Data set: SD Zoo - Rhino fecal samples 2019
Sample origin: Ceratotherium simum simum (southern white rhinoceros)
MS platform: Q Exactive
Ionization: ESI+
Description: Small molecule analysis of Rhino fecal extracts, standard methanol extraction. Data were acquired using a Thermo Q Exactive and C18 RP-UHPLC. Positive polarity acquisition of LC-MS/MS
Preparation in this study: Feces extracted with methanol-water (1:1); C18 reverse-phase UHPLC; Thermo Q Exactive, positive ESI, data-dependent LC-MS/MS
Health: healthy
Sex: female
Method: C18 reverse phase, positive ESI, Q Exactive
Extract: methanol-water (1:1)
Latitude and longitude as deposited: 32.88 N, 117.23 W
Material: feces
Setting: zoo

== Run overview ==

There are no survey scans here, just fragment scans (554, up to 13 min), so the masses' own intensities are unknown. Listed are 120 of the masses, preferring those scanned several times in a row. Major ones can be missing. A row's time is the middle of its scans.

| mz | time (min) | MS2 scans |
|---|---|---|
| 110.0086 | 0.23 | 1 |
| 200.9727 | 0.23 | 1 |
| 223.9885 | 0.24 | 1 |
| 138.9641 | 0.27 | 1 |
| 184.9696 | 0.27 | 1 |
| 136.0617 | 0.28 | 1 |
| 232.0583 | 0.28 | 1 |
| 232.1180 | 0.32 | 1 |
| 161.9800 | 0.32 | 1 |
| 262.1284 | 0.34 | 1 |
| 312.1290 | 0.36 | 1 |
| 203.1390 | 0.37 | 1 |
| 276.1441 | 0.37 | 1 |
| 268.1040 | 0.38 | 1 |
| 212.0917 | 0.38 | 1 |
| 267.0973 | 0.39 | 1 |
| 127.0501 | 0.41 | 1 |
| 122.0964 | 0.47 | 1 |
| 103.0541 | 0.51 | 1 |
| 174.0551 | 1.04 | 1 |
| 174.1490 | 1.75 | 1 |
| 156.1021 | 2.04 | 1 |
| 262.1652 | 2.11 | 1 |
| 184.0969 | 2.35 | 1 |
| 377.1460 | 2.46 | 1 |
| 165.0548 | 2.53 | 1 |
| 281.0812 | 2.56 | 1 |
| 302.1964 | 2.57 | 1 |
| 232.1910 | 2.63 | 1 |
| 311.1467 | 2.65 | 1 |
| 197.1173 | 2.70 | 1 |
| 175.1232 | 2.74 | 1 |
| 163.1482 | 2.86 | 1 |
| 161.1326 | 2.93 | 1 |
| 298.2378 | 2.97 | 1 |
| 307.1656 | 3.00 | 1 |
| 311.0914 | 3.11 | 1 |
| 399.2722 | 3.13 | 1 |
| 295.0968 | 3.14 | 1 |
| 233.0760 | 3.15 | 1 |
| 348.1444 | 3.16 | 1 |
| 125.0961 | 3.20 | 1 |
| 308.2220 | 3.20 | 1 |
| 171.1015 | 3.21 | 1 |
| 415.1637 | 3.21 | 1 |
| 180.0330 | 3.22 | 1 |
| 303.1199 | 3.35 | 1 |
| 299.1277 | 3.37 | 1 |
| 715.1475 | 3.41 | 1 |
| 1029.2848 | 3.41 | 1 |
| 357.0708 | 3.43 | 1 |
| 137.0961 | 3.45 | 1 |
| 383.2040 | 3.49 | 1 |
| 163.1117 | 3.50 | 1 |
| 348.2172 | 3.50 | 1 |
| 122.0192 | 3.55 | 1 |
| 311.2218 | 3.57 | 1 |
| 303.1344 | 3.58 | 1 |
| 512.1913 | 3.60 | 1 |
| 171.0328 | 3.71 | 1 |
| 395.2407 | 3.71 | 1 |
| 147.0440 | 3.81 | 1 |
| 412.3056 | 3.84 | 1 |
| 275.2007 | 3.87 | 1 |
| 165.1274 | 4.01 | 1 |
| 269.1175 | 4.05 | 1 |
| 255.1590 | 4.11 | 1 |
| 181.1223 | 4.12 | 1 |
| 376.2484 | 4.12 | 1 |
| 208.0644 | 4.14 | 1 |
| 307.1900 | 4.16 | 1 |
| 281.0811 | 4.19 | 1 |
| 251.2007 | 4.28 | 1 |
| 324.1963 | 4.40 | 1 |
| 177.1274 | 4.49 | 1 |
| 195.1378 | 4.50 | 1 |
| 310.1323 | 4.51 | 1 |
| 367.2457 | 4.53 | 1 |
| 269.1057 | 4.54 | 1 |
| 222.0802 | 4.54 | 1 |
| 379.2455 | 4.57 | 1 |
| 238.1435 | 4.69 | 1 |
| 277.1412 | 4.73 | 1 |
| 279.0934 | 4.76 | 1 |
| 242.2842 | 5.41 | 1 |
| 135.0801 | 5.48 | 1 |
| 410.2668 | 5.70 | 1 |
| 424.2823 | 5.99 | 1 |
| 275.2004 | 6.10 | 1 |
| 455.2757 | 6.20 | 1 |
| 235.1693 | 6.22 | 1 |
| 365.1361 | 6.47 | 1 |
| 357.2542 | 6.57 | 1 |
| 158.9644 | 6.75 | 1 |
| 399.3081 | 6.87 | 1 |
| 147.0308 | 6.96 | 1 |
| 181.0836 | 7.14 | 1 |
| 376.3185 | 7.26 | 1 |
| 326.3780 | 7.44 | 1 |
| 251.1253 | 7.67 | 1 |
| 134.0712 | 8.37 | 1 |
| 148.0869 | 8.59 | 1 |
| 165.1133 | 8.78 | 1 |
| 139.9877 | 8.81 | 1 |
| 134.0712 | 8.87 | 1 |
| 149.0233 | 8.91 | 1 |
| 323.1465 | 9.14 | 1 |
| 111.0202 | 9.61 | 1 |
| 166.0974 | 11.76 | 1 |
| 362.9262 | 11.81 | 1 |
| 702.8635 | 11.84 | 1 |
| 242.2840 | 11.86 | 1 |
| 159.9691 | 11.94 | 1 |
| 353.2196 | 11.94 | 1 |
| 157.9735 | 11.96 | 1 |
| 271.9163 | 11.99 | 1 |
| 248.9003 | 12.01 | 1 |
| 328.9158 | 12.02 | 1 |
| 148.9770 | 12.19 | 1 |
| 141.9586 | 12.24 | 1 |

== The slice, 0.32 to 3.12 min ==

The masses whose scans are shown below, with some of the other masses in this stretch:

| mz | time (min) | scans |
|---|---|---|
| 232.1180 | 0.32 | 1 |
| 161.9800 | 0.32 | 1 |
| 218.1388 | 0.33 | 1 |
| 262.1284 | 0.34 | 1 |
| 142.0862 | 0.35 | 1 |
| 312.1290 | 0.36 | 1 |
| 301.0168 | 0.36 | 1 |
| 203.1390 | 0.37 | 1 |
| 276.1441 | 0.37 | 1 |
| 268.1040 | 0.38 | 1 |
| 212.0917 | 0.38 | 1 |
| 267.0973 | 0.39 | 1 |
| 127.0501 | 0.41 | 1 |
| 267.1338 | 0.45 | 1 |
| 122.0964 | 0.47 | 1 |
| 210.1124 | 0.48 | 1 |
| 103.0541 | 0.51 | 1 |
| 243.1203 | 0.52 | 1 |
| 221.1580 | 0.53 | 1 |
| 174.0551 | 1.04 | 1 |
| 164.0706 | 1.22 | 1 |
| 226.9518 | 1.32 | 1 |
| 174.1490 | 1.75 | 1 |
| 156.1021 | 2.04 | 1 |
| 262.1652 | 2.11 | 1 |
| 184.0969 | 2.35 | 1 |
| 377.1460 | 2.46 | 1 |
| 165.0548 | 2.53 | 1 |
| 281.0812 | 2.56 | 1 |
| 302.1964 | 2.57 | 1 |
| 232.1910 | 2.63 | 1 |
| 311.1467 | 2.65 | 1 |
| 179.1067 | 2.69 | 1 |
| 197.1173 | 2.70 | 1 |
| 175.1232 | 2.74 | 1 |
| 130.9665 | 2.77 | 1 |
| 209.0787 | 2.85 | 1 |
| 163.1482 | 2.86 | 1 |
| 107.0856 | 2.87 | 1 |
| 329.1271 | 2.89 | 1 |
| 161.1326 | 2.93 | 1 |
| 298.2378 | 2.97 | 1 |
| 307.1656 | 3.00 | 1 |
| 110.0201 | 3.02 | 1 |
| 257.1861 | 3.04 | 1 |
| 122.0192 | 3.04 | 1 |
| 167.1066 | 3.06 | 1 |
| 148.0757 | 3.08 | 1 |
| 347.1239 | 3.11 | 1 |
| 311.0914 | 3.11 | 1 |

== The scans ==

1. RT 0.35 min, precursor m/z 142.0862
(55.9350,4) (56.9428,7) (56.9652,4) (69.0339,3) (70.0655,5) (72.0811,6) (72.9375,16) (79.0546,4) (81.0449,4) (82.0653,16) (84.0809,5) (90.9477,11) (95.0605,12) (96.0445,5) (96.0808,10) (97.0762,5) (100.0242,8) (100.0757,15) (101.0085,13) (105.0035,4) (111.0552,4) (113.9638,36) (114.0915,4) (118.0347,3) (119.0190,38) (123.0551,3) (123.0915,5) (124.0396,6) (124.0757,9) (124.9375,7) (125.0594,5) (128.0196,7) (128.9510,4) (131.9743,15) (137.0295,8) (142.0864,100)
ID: Ion formula probably C7H12NO2+.

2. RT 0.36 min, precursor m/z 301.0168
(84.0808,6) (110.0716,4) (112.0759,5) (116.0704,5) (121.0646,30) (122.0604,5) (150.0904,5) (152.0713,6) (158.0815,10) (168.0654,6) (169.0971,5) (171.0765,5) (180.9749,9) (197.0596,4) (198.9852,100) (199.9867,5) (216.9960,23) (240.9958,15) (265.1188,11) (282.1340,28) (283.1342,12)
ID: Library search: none. No formula scored well. Mass differences fit C2H4O2 to 240.9958. Low-mass fragments fit 84.0808 C5H10N+.

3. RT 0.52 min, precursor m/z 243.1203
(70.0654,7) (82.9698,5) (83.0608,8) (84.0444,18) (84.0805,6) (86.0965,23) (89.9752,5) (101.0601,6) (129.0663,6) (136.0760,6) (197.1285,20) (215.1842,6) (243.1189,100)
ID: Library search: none. No formula scored well. Low-mass fragments fit 136.0760 C8H10NO+, 101.0601 C5H9O2+, 86.0965 C5H12N+, 84.0805 C5H10N+, 84.0444 C4H6NO+, 83.0608 C4H7N2+, 70.0654 C4H8N+.

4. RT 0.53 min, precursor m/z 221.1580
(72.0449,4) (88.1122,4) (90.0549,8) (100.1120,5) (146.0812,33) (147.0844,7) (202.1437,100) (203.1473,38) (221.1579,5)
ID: Likely formula C10H21NO4 ([M+H]+, ion C10H22NO4+). The selected precursor is its M+1 isotope peak.

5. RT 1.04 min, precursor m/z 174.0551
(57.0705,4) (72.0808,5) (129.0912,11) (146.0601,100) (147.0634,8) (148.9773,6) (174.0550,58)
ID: Likely formula C10H7NO2 ([M+H]+, ion C10H8NO2+). A better scan would help confirm this.
Ranked candidates for C10H7NO2 [M+H]+: 2-quinolinecarboxylic acid, O=C(O)c1ccc2ccccc2n1: 46% | none of these: 54%
Peak formulas, by exact mass: 146.0601: C9H8NO+ (CO lost) | 174.0550: precursor

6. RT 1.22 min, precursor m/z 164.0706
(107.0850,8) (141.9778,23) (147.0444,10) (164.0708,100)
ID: Composition C9H10NO2+; not identified further.

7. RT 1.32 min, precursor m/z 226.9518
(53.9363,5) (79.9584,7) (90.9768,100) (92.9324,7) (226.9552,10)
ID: Likely salt cluster ion.

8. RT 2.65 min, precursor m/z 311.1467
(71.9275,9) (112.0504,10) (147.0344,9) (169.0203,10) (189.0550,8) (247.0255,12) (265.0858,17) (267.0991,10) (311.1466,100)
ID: Ion formula probably C14H24NaO6+. A better scan would help confirm this.

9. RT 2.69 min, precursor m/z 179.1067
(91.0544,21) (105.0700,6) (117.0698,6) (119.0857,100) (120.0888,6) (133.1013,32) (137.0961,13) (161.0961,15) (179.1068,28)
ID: Likely formula C11H14O2 ([M+H]+, ion C11H15O2+).
Peak formulas, by exact mass: 91.0544: C7H7+ (C4H8O2 lost) | 105.0700: C8H9+ (C3H6O2 lost) | 117.0698: C9H9+ (C2H6O2 lost) | 119.0857: C9H11+ (C2H4O2 lost) | 133.1013: C10H13+ (CH2O2 lost) | 137.0961: C9H13O+ (C2H2O lost) | 161.0961: C11H13O+ (H2O lost) | 179.1068: precursor

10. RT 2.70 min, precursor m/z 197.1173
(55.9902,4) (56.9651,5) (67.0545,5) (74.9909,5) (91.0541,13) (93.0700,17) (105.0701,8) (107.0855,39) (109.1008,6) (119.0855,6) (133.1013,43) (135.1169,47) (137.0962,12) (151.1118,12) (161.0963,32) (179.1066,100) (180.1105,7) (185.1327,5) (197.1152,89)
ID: Loliolide, C11H16O3, [M+H]+, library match (level 2). SMILES C1(O)CC(C)(C)C2=CC(=O)OC2(C)C1.
Peak formulas, by exact mass: 91.0541: C7H7+ | 93.0700: C7H9+ | 105.0701: C8H9+ (C3H8O3 lost) | 107.0855: C8H11+ (C3H6O3 lost) | 109.1008: C8H13+ (C3H4O3 lost) | 119.0855: C9H11+ (C2H6O3 lost) | 133.1013: C10H13+ (CH2O2 + H2O lost) | 135.1169: C10H15+ (CH2O3 lost) | 137.0962: C9H13O+ (C2H4O2 lost) | 151.1118: C10H15O+ (CH2O2 lost) | 161.0963: C11H13O+ (2 H2O lost) | 179.1066: C11H15O2+ (H2O lost) | 197.1152: precursor

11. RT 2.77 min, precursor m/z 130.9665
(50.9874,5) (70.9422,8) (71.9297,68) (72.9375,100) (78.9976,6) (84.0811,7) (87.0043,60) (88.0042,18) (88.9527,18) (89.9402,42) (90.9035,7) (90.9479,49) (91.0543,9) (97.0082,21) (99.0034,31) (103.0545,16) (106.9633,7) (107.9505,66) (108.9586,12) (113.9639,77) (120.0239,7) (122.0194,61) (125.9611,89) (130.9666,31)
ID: Reads as iron adduct ion (FeC2H5NO2+).

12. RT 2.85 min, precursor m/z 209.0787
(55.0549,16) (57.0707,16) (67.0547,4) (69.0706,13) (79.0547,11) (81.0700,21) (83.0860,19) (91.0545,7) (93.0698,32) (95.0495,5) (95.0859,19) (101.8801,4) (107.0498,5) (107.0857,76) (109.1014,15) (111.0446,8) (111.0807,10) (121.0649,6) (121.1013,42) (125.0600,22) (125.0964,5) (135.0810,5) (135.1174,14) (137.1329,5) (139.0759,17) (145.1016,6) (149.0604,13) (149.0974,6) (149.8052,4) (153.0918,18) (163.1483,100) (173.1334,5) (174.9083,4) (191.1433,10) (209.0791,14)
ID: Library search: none. No formula scored well. Low-mass fragments fit 139.0759 C8H11O2+, 125.0600 C7H9O2+, 111.0807 C7H11O+, 109.1014 C8H13+, 107.0857 C8H11+, 95.0859 C7H11+, 95.0495 C6H7O+, 93.0698 C7H9+, 83.0860 C6H11+, 81.0700 C6H9+, 79.0547 C6H7+.

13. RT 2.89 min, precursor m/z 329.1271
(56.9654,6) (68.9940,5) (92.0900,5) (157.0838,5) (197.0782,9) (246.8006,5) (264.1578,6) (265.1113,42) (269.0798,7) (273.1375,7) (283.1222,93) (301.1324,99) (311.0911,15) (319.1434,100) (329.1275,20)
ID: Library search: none. No formula scored well. Mass differences fit CO to 301.1324, CH2O2 to 283.1222, CH2O2 + H2O to 265.1113.

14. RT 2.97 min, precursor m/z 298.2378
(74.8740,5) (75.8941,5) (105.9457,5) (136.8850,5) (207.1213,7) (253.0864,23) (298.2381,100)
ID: Ion formula probably C17H32NO3+. A better scan would help confirm this.

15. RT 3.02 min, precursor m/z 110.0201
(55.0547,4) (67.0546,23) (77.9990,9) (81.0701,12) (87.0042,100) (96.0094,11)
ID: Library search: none. No formula scored well.

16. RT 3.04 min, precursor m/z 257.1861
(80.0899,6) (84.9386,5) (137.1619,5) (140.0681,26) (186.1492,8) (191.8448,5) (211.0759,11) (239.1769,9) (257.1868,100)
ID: Ion formula probably C13H25N2O3+. A better scan would help confirm this.

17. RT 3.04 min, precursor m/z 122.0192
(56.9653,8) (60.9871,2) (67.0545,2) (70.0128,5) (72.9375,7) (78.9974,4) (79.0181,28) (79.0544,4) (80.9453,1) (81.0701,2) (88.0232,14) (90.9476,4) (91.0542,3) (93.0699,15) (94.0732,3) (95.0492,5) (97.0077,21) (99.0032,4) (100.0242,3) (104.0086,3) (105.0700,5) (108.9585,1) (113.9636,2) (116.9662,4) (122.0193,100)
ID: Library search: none. No formula scored well. Mass differences fit H2O to 104.0086.

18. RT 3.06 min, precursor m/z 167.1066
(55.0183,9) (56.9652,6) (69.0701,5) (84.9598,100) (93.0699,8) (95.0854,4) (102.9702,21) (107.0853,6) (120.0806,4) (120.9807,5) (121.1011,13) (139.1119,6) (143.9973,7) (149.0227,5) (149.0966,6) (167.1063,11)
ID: Composition C10H15O2+; not identified further. Much of the strong signal is not assigned to this ion.

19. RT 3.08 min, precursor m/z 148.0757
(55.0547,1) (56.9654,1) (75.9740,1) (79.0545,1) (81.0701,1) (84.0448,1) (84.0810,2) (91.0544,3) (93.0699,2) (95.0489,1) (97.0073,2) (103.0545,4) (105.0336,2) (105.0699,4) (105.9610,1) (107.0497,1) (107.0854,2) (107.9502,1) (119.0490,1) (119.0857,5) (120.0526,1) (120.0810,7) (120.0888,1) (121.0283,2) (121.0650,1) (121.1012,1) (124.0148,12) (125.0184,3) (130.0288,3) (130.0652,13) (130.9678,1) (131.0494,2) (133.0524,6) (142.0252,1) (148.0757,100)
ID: Likely formula C9H9NO ([M+H]+, ion C9H10NO+).
Ranked candidates for C9H9NO [M+H]+: 3-methyl-2-oxindole, CC1C(O)=Nc2ccccc21: 18% | Indole-3-carbinol, OCc1c[nH]c2ccccc12: 4% | none of these: 78%
Peak formulas, by exact mass: 55.0547: C4H7+ (C5H3NO lost) | 79.0545: C6H7+ (C3H3NO lost) | 81.0701: C6H9+ (C3HNO lost) | 84.0448: C4H6NO+ (C5H4 lost) | 91.0544: C7H7+ (C2H3NO lost) | 93.0699: C7H9+ (C2HNO lost) | 95.0489: C6H7O+ (C3H3N lost) | 103.0545: C8H7+ (CH3NO lost) | 105.0336: C7H5O+ (C2H5N lost) | 105.0699: C8H9+ (HNCO lost) | 107.0497: C7H7O+ (C2H3N lost) | 119.0490: C8H7O+ (CH3N lost) | 120.0810: C8H10N+ (CO lost) | 121.0650: C8H9O+ (HCN lost) | 130.0652: C9H8N+ (H2O lost) | 131.0494: C9H7O+ (NH3 lost) | 133.0524: C8H7NO+• | 148.0757: precursor

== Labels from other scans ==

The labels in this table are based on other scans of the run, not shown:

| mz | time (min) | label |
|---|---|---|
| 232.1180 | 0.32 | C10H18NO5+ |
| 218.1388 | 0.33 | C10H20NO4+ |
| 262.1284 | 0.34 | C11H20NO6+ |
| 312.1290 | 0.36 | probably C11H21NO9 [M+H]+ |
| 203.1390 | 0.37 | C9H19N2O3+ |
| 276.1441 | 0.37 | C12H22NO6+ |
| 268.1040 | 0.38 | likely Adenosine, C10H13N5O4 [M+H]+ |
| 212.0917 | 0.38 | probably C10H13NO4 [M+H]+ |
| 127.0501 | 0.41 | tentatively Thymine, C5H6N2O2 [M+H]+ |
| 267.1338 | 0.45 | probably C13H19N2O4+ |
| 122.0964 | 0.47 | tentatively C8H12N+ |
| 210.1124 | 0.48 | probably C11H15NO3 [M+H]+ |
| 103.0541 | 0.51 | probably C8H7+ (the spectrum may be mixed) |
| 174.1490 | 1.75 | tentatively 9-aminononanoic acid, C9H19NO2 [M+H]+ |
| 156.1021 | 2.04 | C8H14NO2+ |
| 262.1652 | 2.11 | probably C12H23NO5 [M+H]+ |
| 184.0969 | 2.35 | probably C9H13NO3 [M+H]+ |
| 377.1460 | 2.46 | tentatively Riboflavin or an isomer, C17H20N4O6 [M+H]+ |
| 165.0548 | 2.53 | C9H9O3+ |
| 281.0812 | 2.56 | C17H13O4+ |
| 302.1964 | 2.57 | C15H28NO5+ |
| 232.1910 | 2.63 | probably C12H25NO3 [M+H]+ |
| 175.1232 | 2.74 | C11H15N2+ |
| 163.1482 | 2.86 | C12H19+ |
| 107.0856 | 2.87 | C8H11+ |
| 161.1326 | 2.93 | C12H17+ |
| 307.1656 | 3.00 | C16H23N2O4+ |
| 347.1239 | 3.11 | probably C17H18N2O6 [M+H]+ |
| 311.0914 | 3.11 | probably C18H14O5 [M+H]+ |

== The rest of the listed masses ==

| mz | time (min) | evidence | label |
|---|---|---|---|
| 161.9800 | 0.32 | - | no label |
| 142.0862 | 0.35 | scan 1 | tentatively C7H12NO2+ |
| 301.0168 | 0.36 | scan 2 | no label |
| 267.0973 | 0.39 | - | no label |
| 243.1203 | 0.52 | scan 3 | no label |
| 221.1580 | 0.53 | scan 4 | perhaps an isotope peak of C10H22NO4+ |
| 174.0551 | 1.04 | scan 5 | probably C10H7NO2 [M+H]+ |
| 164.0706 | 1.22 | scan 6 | probably C9H10NO2+ |
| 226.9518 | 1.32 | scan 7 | probably a salt cluster ion |
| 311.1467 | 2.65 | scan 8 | tentatively C14H24NaO6+ |
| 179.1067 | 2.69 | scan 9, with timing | probably [M+H-H2O]+ of the molecule that gives 197.1173 (putatively Loliolide) |
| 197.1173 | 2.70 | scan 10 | putatively Loliolide, C11H16O3 [M+H]+ |
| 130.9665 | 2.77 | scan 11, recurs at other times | probably an iron adduct ion (perhaps background, or a peak's tail) |
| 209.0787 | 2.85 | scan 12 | no label |
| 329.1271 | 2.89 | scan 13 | no label |
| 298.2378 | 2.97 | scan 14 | tentatively C17H32NO3+ |
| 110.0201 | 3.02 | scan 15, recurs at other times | no label (perhaps background, or a peak's tail) |
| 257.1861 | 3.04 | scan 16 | tentatively C13H25N2O3+ |
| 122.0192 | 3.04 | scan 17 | no label |
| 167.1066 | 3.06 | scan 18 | probably C10H15O2+ (the spectrum may be mixed) |
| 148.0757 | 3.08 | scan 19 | probably C9H9NO [M+H]+ |

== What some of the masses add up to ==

- At 2.70 min, 2 masses probably come from one molecule, putatively Loliolide (C11H16O3): 197.1173 [M+H]+ and 179.1067 [M+H-H2O]+.